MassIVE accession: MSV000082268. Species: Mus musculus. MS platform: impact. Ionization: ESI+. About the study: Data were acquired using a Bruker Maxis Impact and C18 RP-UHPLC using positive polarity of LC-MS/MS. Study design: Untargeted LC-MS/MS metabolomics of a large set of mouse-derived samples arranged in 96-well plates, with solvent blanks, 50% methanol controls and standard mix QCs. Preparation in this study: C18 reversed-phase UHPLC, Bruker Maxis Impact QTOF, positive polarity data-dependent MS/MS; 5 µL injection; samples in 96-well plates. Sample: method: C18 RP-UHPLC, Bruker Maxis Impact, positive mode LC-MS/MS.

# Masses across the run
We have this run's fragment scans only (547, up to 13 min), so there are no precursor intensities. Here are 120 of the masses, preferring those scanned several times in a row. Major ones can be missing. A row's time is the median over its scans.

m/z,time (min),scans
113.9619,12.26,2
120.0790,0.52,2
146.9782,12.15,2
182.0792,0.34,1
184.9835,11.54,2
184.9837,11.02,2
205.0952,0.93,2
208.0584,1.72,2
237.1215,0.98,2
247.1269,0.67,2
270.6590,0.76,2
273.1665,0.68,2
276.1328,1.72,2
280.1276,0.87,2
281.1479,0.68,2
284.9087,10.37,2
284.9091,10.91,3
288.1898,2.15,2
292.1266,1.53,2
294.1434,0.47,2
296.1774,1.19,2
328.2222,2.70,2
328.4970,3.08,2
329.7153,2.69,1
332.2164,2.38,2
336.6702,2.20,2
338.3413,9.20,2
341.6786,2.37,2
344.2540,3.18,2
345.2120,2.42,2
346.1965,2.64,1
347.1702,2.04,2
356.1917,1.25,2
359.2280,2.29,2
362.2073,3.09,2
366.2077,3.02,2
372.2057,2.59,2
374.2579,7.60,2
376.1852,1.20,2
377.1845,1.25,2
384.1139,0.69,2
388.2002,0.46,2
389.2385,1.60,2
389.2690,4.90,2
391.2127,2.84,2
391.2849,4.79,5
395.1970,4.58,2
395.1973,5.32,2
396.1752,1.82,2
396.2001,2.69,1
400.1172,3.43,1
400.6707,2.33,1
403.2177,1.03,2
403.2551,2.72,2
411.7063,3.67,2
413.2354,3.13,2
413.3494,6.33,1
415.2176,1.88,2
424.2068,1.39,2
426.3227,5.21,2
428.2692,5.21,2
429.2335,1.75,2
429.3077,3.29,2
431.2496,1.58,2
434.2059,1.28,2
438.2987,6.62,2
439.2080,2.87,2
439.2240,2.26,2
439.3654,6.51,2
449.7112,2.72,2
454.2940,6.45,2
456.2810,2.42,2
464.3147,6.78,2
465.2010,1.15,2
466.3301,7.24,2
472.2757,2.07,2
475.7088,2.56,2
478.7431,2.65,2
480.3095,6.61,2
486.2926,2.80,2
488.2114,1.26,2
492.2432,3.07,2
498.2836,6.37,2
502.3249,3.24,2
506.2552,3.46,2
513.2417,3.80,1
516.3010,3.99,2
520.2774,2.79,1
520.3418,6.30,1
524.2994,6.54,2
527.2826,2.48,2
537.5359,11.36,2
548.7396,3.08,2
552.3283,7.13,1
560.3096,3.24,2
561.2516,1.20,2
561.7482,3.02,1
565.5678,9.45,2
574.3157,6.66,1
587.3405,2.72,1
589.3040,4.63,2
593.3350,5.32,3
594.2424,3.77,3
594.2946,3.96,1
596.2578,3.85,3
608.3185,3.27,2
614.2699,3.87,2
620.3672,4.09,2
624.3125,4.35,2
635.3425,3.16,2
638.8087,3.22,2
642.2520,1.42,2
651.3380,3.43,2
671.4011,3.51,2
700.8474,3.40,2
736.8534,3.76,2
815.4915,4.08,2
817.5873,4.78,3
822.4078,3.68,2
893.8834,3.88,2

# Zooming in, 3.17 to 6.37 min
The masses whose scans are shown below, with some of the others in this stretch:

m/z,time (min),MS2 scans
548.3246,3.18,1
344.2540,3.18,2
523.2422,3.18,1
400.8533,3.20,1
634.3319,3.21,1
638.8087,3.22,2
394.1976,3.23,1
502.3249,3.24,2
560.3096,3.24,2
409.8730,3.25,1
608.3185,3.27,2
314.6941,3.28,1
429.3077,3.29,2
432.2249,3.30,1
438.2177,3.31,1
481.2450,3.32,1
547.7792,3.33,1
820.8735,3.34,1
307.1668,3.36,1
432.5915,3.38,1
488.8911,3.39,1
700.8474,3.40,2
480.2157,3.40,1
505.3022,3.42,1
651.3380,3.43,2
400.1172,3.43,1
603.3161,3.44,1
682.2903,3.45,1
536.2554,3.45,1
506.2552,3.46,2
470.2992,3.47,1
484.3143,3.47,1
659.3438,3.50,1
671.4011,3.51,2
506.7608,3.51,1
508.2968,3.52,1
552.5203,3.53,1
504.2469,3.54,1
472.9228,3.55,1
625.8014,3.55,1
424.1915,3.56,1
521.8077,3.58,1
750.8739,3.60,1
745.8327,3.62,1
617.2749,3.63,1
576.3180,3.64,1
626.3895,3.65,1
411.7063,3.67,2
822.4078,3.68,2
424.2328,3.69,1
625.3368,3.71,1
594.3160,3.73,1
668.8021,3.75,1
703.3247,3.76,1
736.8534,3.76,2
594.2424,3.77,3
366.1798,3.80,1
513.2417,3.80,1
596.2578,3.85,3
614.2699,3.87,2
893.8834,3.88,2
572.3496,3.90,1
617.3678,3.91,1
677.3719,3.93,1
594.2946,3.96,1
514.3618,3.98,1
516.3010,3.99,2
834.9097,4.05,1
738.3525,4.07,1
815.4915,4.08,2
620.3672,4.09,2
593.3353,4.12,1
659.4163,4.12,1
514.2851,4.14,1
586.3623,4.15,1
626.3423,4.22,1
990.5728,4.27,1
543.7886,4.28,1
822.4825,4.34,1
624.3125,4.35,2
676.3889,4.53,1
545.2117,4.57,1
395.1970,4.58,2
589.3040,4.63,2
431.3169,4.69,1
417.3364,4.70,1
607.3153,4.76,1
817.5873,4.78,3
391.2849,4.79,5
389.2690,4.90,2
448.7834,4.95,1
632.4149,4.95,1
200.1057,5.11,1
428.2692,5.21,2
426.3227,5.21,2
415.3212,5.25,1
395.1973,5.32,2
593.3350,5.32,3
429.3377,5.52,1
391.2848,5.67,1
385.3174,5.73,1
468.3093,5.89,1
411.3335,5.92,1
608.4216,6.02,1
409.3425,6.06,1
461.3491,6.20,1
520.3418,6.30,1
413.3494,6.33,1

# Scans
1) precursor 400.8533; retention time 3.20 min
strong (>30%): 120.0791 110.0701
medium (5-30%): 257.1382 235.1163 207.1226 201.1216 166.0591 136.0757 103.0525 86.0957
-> Small ions: 136.0757 C8H10NO+, 86.0957 C5H12N+.

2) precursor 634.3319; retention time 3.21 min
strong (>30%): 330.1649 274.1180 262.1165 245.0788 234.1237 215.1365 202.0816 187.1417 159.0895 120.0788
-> No confident match or formula.

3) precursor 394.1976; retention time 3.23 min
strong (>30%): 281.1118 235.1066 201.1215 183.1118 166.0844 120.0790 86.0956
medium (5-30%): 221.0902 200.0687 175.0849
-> C19H28N3O6+; most likely C19H27N3O6 as [M+H]+. No structure assigned.
Peak assignments:
- 86.0956 C5H12N+
- 166.0844 C9H12NO2+
- 175.0849 C10H11N2O+
- 183.1118 C9H15N2O2+
- 200.0687 C12H10NO2+
- 201.1215 C9H17N2O3+
- 221.0902 C11H13N2O3+
- 235.1066 C12H15N2O3+
- 281.1118 C13H17N2O5+

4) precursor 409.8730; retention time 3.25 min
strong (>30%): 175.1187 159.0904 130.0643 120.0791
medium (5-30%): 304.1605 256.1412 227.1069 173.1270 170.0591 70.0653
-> Small ions: 130.0643 C9H8N+, 70.0653 C4H8N+.

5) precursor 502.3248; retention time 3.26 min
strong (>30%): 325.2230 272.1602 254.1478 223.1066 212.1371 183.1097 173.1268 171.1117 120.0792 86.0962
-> C23H44N5O7+; most likely C23H43N5O7 as [M+H]+. No structure assigned.
Peak assignments:
- 86.0962 C5H12N+
- 171.1117 C8H15N2O2+
- 173.1268 C8H17N2O2+
- 212.1371 C10H18N3O2+
- 223.1066 C11H15N2O3+
- 254.1478 C12H20N3O3+

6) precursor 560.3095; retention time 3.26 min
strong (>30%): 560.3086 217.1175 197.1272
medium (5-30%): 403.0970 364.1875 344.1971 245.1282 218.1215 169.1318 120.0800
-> C28H42N5O7+; most likely C28H41N5O7 as [M+H]+. No structure assigned.
Peak assignments:
- 169.1318 C9H17N2O+
- 197.1272 C10H17N2O2+
- 217.1175 C9H17N2O4+
- 245.1282 C14H17N2O2+
- 364.1875 C23H26NO3+
- 560.3086 precursor
Chance of each structure for C28H41N5O7 [M+H]+:
- CC(C)C(N)C(=O)N1CCCC1C(=O)NC(Cc1ccccc1)C(=O)N1CCCC1C(=O)NC(C(=O)O)C(C)O (in silico) 0.23
- something else 0.77

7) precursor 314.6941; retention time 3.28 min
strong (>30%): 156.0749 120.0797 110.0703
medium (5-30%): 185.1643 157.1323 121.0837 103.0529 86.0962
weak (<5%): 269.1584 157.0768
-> Small ions: 86.0962 C5H12N+.

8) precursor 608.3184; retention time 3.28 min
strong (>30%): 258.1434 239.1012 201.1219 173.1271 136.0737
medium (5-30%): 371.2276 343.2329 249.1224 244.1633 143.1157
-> Unassigned.

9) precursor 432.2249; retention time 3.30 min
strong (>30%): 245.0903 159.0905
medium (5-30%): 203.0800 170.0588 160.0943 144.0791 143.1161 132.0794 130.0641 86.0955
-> C21H30N5O5+; most likely C21H29N5O5 as [M+H]+. No structure assigned.
Peak assignments:
- 86.0955 C5H12N+
- 130.0641 C9H8N+
- 132.0794 C9H10N+
- 143.1161 C7H15N2O+
- 144.0791 C10H10N+
- 159.0905 C10H11N2+
- 170.0588 C11H8NO+
- 203.0800 C11H11N2O2+
- 245.0903 C13H13N2O3+

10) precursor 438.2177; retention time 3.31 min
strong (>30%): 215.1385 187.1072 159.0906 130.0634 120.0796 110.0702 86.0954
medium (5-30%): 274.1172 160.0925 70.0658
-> Small ions: 86.0954 C5H12N+, 70.0658 C4H8N+.

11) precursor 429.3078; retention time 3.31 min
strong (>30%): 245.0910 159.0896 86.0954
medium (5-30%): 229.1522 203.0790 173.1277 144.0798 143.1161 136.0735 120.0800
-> C21H41N4O5+; most likely C21H40N4O5 as [M+H]+. No structure assigned.
Peak assignments:
- 86.0954 C5H12N+
- 136.0735 C8H10NO+
- 143.1161 C7H15N2O+
- 144.0798 C10H10N+
- 159.0896 C10H11N2+
- 173.1277 C8H17N2O2+
- 203.0790 C11H11N2O2+
- 229.1522 C11H21N2O3+

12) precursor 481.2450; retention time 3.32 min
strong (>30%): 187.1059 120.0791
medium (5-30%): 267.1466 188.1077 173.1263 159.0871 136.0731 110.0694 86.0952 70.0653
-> Small ions: 86.0952 C5H12N+, 70.0653 C4H8N+. Ranked ion formulas (unconfirmed): C26H33N4O5+, score 0.08.

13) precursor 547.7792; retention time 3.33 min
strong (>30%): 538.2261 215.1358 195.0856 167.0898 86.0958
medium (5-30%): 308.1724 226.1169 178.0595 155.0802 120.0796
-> Small ions: 86.0958 C5H12N+.

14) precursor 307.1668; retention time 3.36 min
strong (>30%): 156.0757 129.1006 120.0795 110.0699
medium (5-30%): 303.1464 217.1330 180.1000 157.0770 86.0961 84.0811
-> The ion is C16H23N2O4+. A better scan would help confirm this.
Peak assignments:
- 84.0811 C5H10N+
- 86.0961 C5H12N+
- 129.1006 C6H13N2O+
- 180.1000 C10H14NO2+
- 217.1330 C13H17N2O+ loss of C3H6O3

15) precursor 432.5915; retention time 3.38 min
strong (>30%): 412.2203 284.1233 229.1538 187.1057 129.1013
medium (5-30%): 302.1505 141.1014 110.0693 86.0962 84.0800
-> Small ions: 86.0962 C5H12N+, 84.0800 C5H10N+.

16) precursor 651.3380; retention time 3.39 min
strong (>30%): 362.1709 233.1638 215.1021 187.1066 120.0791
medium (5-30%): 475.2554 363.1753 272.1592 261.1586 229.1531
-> Best ion formula, uncertain: C30H47N6O10+. Another ion of the same compound would help confirm this.
Peak assignments:
- 187.1066 C8H15N2O3+
- 229.1531 C11H21N2O3+
- 233.1638 C14H21N2O+
- 261.1586 C15H21N2O2+
- 272.1592 C12H22N3O4+

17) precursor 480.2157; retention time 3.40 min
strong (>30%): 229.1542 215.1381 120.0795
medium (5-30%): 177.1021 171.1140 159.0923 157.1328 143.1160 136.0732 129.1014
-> Unassigned.

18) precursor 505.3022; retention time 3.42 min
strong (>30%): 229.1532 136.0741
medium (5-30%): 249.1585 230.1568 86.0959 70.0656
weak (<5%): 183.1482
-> Tentatively CCC(C)C(NC(=O)C1CCCN1C(=O)C(NC(=O)C(N)Cc1ccc(O)cc1)C(C)CC)C(=O)O or a related isomer (C26H40N4O6, [M+H]+).
Peak assignments:
- 70.0656 C4H8N+
- 86.0959 C5H12N+
- 136.0741 C8H10NO+
- 183.1482 C10H19N2O+
- 229.1532 C11H21N2O3+
- 249.1585 C14H21N2O2+

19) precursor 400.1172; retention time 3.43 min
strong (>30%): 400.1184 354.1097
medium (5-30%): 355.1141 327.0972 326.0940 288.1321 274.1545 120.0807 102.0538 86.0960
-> Neutral losses: CH2O2 to 354.1097. Ranked ion formulas (unconfirmed): C16H22N3O7S+, score 0.72. The first would be C16H21N3O7S as [M+H]+. If C16H22N3O7S+: fragment formulas: 354.1097 C15H20N3O5S+, 327.0972 C14H19N2O5S+, 326.0940 C13H16N3O7+, 288.1321 C15H18N3O3+, 274.1545 C15H20N3O2+, 102.0538 C4H8NO2+, 86.0960 C5H12N+.

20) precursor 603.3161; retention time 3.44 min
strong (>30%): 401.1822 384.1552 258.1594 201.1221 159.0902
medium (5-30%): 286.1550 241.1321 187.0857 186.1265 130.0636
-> C29H43N6O8+; most likely C29H42N6O8 as [M+H]+. No structure assigned.
Peak assignments:
- 130.0636 C9H8N+
- 159.0902 C10H11N2+
- 186.1265 C13H16N+
- 187.0857 C11H11N2O+
- 201.1221 C9H17N2O3+
- 241.1321 C15H17N2O+
- 384.1552 C20H22N3O5+
Chance of each structure for C29H42N6O8 [M+H]+:
- CCC(C)C(NC(=O)C(CC(=O)O)NC(=O)C(NC(=O)C(N)Cc1c[nH]c2ccccc12)C(C)C)C(=O)NC(C)C(=O)O (in silico) 0.08
- CC(C)CC(NC(=O)C(CC(=O)O)NC(=O)C(NC(=O)C(N)Cc1c[nH]c2ccccc12)C(C)C)C(=O)NC(C)C(=O)O (in silico) 0.07
- something else 0.85

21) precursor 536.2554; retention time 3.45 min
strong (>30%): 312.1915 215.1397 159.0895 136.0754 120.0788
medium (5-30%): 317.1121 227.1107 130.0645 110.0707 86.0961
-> Small ions: 136.0754 C8H10NO+, 130.0645 C9H8N+, 86.0961 C5H12N+.

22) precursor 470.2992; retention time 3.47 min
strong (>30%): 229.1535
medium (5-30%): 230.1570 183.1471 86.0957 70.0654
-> The ion is C22H40N5O6+. Class: Polypeptides.
Peak assignments:
- 70.0654 C4H8N+
- 86.0957 C5H12N+
- 183.1471 C10H19N2O+
- 229.1535 C11H21N2O3+

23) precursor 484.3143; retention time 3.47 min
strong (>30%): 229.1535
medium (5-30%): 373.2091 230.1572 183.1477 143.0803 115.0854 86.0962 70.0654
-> C23H42N5O6+; most likely C23H41N5O6 as [M+H]+. No structure assigned.
Peak assignments:
- 70.0654 C4H8N+
- 86.0962 C5H12N+
- 115.0854 C5H11N2O+
- 143.0803 C6H11N2O2+
- 183.1477 C10H19N2O+
- 229.1535 C11H21N2O3+
- 373.2091 C21H29N2O4+

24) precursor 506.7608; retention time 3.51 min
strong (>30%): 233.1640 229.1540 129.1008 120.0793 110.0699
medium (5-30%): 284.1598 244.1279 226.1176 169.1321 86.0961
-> Small ions: 86.0961 C5H12N+.

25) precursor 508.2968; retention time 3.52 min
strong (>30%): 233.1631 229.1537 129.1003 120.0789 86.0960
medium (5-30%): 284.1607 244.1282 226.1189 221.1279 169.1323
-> Small ions: 86.0960 C5H12N+.

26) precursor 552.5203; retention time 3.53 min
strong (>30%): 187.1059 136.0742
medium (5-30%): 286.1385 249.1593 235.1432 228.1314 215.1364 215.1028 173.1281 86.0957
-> Small ions: 86.0957 C5H12N+.

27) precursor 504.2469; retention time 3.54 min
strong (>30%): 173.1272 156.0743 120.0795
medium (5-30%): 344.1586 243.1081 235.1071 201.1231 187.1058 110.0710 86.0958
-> Best ion formula, uncertain: C24H34N5O7+. The call may need more than this one scan.
Peak assignments:
- 86.0958 C5H12N+
- 110.0710 C5H8N3+
- 156.0743 C6H10N3O2+
- 173.1272 C8H17N2O2+
- 187.1058 C8H15N2O3+
- 201.1231 C9H17N2O3+
- 235.1071 C12H15N2O3+
Chance of each structure for C24H33N5O7 [M+H]+:
- NC(=O)CCC(NC(=O)C1CCCN1C(=O)C(Cc1ccc(O)cc1)NC(=O)C1CCCN1)C(=O)O (in silico) 0.10
- something else 0.90

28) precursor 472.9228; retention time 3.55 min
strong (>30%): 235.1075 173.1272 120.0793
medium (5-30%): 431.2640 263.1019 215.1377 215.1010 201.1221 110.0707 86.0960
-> Small ions: 86.0960 C5H12N+.

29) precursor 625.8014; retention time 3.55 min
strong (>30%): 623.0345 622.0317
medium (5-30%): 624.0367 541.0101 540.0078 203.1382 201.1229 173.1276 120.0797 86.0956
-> Small ions: 86.0956 C5H12N+.

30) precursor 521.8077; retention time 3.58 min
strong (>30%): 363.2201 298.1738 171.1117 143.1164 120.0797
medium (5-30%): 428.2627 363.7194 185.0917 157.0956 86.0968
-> Small ions: 86.0968 C5H12N+.

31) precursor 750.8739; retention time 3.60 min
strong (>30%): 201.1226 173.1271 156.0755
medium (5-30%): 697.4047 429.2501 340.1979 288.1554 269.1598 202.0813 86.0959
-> Small ions: 86.0959 C5H12N+.

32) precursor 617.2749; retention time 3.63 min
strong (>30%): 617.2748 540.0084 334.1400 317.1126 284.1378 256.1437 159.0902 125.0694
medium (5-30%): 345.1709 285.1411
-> Best ion formula, uncertain: C32H37N6O7+.
Peak assignments:
- 125.0694 C6H9N2O+
- 159.0902 C10H11N2+
- 284.1378 C16H18N3O2+
- 334.1400 C21H20NO3+
Chance of each structure for C32H36N6O7 [M+H]+:
- O=C(O)CCC(NC(=O)C(Cc1c[nH]c2ccccc12)NC(=O)C(Cc1c[nH]c2ccccc12)NC(=O)C1CCCN1)C(=O)O (in silico) 0.11
- something else 0.89

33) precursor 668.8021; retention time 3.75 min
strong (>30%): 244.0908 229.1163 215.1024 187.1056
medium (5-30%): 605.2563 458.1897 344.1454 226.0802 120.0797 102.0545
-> Small ions: 102.0545 C4H8NO2+.

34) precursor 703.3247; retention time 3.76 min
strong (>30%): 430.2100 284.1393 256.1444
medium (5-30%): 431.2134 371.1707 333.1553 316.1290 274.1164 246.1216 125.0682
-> [M+H]+ of C35H42N8O8; probably NC(=O)CCC(NC(=O)C(Cc1c[nH]c2ccccc12)NC(=O)C1CCCN1C(=O)C(Cc1c[nH]c2ccccc12)NC(=O)C(N)CO)C(=O)O or a near isomer.
Peak assignments:
- 246.1216 C13H16N3O2+
- 274.1164 C14H16N3O3+

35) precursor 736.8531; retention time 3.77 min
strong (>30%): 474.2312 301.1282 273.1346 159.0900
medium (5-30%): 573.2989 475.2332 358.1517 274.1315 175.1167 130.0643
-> Small ions: 159.0900 C10H11N2+, 130.0643 C9H8N+.

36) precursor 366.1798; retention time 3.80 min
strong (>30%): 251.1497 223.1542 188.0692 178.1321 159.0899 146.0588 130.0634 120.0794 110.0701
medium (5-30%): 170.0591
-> Ranked ion formulas (unconfirmed): C14H29N3O6P+, score 0.09.

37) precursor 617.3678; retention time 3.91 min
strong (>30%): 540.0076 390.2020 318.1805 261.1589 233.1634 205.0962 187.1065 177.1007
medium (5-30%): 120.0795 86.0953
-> Small ions: 86.0953 C5H12N+.

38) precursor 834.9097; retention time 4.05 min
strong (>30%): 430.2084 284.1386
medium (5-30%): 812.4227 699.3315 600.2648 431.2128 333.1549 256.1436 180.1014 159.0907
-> Unknown.

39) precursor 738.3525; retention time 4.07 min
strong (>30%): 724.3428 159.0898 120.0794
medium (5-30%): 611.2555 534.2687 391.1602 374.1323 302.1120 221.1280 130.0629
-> Best ion formula, uncertain: C41H48N5O8+.
Peak assignments:
- 130.0629 C9H8N+
- 159.0898 C10H11N2+
- 221.1280 C12H17N2O2+
- 302.1120 C15H16N3O4+

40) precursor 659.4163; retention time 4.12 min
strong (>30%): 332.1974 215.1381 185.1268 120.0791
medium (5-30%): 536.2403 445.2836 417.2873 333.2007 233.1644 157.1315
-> No annotation.

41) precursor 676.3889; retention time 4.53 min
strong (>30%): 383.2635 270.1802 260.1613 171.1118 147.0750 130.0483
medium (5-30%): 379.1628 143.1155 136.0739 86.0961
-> Small ions: 86.0961 C5H12N+.

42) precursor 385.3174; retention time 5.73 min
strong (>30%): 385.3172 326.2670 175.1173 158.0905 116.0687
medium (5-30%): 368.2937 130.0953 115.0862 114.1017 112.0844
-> C20H41N4O3+; most likely C20H40N4O3 as [M+H]+. No structure assigned. Class: Carboxylic acids and derivatives.
Peak assignments:
- 114.1017 C5H12N3+
- 115.0862 C5H11N2O+
- 116.0687 C5H10NO2+
- 130.0953 C5H12N3O+
- 158.0905 C6H12N3O2+
- 175.1173 C6H15N4O2+
- 326.2670 C19H36NO3+ loss of CH5N3
- 385.3172 precursor
Chance of each structure for C20H40N4O3 [M+H]+:
- C14:0 N-Acyl Arginine, CCCCCCCCCCCCCC(=O)NC(CCCN=C(N)N)C(=O)O 0.21
- something else 0.79

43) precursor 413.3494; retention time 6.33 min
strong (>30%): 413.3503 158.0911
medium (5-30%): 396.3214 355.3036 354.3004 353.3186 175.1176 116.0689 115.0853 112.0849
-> C22H44N4O3, seen as [M+H]+. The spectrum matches C16:0 N-Acyl Arginine, CCCCCCCCCCCCCCCC(=O)NC(CCCN=C(N)N)C(=O)O (MSI level 2). Chain isomers are possible.
Peak assignments:
- 112.0849 C5H10N3+
- 115.0853 C5H11N2O+
- 116.0689 C5H10NO2+
- 158.0911 C6H12N3O2+
- 175.1176 C6H15N4O2+
- 396.3214 C22H42N3O3+ loss of NH3

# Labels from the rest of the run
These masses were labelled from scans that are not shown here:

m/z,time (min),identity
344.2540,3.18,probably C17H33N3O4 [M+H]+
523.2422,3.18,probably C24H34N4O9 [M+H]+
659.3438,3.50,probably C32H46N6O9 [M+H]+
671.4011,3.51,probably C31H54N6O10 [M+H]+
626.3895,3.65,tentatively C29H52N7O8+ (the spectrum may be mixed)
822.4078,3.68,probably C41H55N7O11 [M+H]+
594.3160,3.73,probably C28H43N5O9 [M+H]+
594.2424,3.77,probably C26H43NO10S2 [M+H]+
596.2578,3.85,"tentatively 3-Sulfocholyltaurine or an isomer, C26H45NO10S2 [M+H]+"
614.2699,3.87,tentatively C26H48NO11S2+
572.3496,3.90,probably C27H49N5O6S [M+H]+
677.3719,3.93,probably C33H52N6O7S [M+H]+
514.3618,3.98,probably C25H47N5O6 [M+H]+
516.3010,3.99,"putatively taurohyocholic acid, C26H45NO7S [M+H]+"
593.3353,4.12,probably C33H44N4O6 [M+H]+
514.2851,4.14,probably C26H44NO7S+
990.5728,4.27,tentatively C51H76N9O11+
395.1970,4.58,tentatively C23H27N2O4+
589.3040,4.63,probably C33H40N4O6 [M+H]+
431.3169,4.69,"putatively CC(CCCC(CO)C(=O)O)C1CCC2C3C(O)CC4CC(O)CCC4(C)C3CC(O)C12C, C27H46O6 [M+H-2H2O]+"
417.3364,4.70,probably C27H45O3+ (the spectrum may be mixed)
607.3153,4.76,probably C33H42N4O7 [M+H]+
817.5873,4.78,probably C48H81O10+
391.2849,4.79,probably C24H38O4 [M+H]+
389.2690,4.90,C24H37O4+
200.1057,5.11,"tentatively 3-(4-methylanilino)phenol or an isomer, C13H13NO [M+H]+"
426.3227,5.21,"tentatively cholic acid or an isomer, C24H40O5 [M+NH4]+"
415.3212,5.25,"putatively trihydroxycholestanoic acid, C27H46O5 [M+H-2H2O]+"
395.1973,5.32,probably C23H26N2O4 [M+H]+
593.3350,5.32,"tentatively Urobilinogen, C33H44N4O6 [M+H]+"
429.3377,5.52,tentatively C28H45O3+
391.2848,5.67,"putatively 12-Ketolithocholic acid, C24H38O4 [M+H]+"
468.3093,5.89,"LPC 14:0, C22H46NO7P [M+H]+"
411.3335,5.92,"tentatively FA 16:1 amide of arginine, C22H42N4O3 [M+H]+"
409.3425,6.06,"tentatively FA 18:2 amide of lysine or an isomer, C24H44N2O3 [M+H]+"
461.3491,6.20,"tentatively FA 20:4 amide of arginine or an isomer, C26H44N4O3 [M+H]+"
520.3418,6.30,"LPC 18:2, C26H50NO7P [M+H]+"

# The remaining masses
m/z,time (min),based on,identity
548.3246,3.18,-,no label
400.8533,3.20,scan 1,no label
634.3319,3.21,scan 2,no label
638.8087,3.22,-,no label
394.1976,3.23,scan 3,probably C19H27N3O6 [M+H]+
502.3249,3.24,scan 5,probably C23H43N5O7 [M+H]+
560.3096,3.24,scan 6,probably C28H41N5O7 [M+H]+
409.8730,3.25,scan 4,no label
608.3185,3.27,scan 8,no label
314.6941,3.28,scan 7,no label
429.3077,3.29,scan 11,probably C21H40N4O5 [M+H]+
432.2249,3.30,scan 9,probably C21H29N5O5 [M+H]+
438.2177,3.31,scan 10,no label
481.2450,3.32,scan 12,no label
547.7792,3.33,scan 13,no label
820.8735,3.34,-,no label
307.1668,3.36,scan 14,probably C16H23N2O4+
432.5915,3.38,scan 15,no label
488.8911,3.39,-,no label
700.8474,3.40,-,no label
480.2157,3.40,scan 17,no label
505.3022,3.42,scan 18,"tentatively CCC(C)C(NC(=O)C1CCCN1C(=O)C(NC(=O)C(N)Cc1ccc(O)cc1)C(C)CC)C(=O)O or an isomer, C26H40N4O6 [M+H]+"
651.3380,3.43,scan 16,tentatively C30H47N6O10+
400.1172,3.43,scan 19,no label
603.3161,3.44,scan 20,probably C29H42N6O8 [M+H]+
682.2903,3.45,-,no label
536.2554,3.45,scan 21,no label
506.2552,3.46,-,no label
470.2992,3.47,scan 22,C22H40N5O6+
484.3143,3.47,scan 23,probably C23H41N5O6 [M+H]+
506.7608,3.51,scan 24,no label
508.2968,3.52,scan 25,no label
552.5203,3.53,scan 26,no label
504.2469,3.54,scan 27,tentatively C24H34N5O7+
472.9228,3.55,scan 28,no label
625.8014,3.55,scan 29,no label
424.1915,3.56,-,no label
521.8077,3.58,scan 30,no label
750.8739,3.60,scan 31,no label
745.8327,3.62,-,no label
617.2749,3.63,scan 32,tentatively C32H37N6O7+
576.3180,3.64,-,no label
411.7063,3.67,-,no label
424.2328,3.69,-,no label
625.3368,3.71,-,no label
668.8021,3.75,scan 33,no label
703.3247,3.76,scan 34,"likely NC(=O)CCC(NC(=O)C(Cc1c[nH]c2ccccc12)NC(=O)C1CCCN1C(=O)C(Cc1c[nH]c2ccccc12)NC(=O)C(N)CO)C(=O)O or an isomer, C35H42N8O8 [M+H]+"
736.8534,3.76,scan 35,no label
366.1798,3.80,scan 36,no label
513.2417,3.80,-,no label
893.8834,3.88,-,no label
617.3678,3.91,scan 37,no label
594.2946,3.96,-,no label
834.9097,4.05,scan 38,no label
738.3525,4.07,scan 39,tentatively C41H48N5O8+
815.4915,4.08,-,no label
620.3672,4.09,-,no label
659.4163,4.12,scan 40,no label
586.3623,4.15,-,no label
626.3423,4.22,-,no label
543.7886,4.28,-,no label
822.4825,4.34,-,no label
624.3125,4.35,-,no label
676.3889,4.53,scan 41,no label
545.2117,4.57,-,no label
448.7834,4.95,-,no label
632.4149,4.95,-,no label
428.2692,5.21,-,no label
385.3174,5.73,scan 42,probably C20H40N4O3 [M+H]+
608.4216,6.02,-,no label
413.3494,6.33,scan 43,"putatively C16:0 N-Acyl Arginine or an isomer, C22H44N4O3 [M+H]+"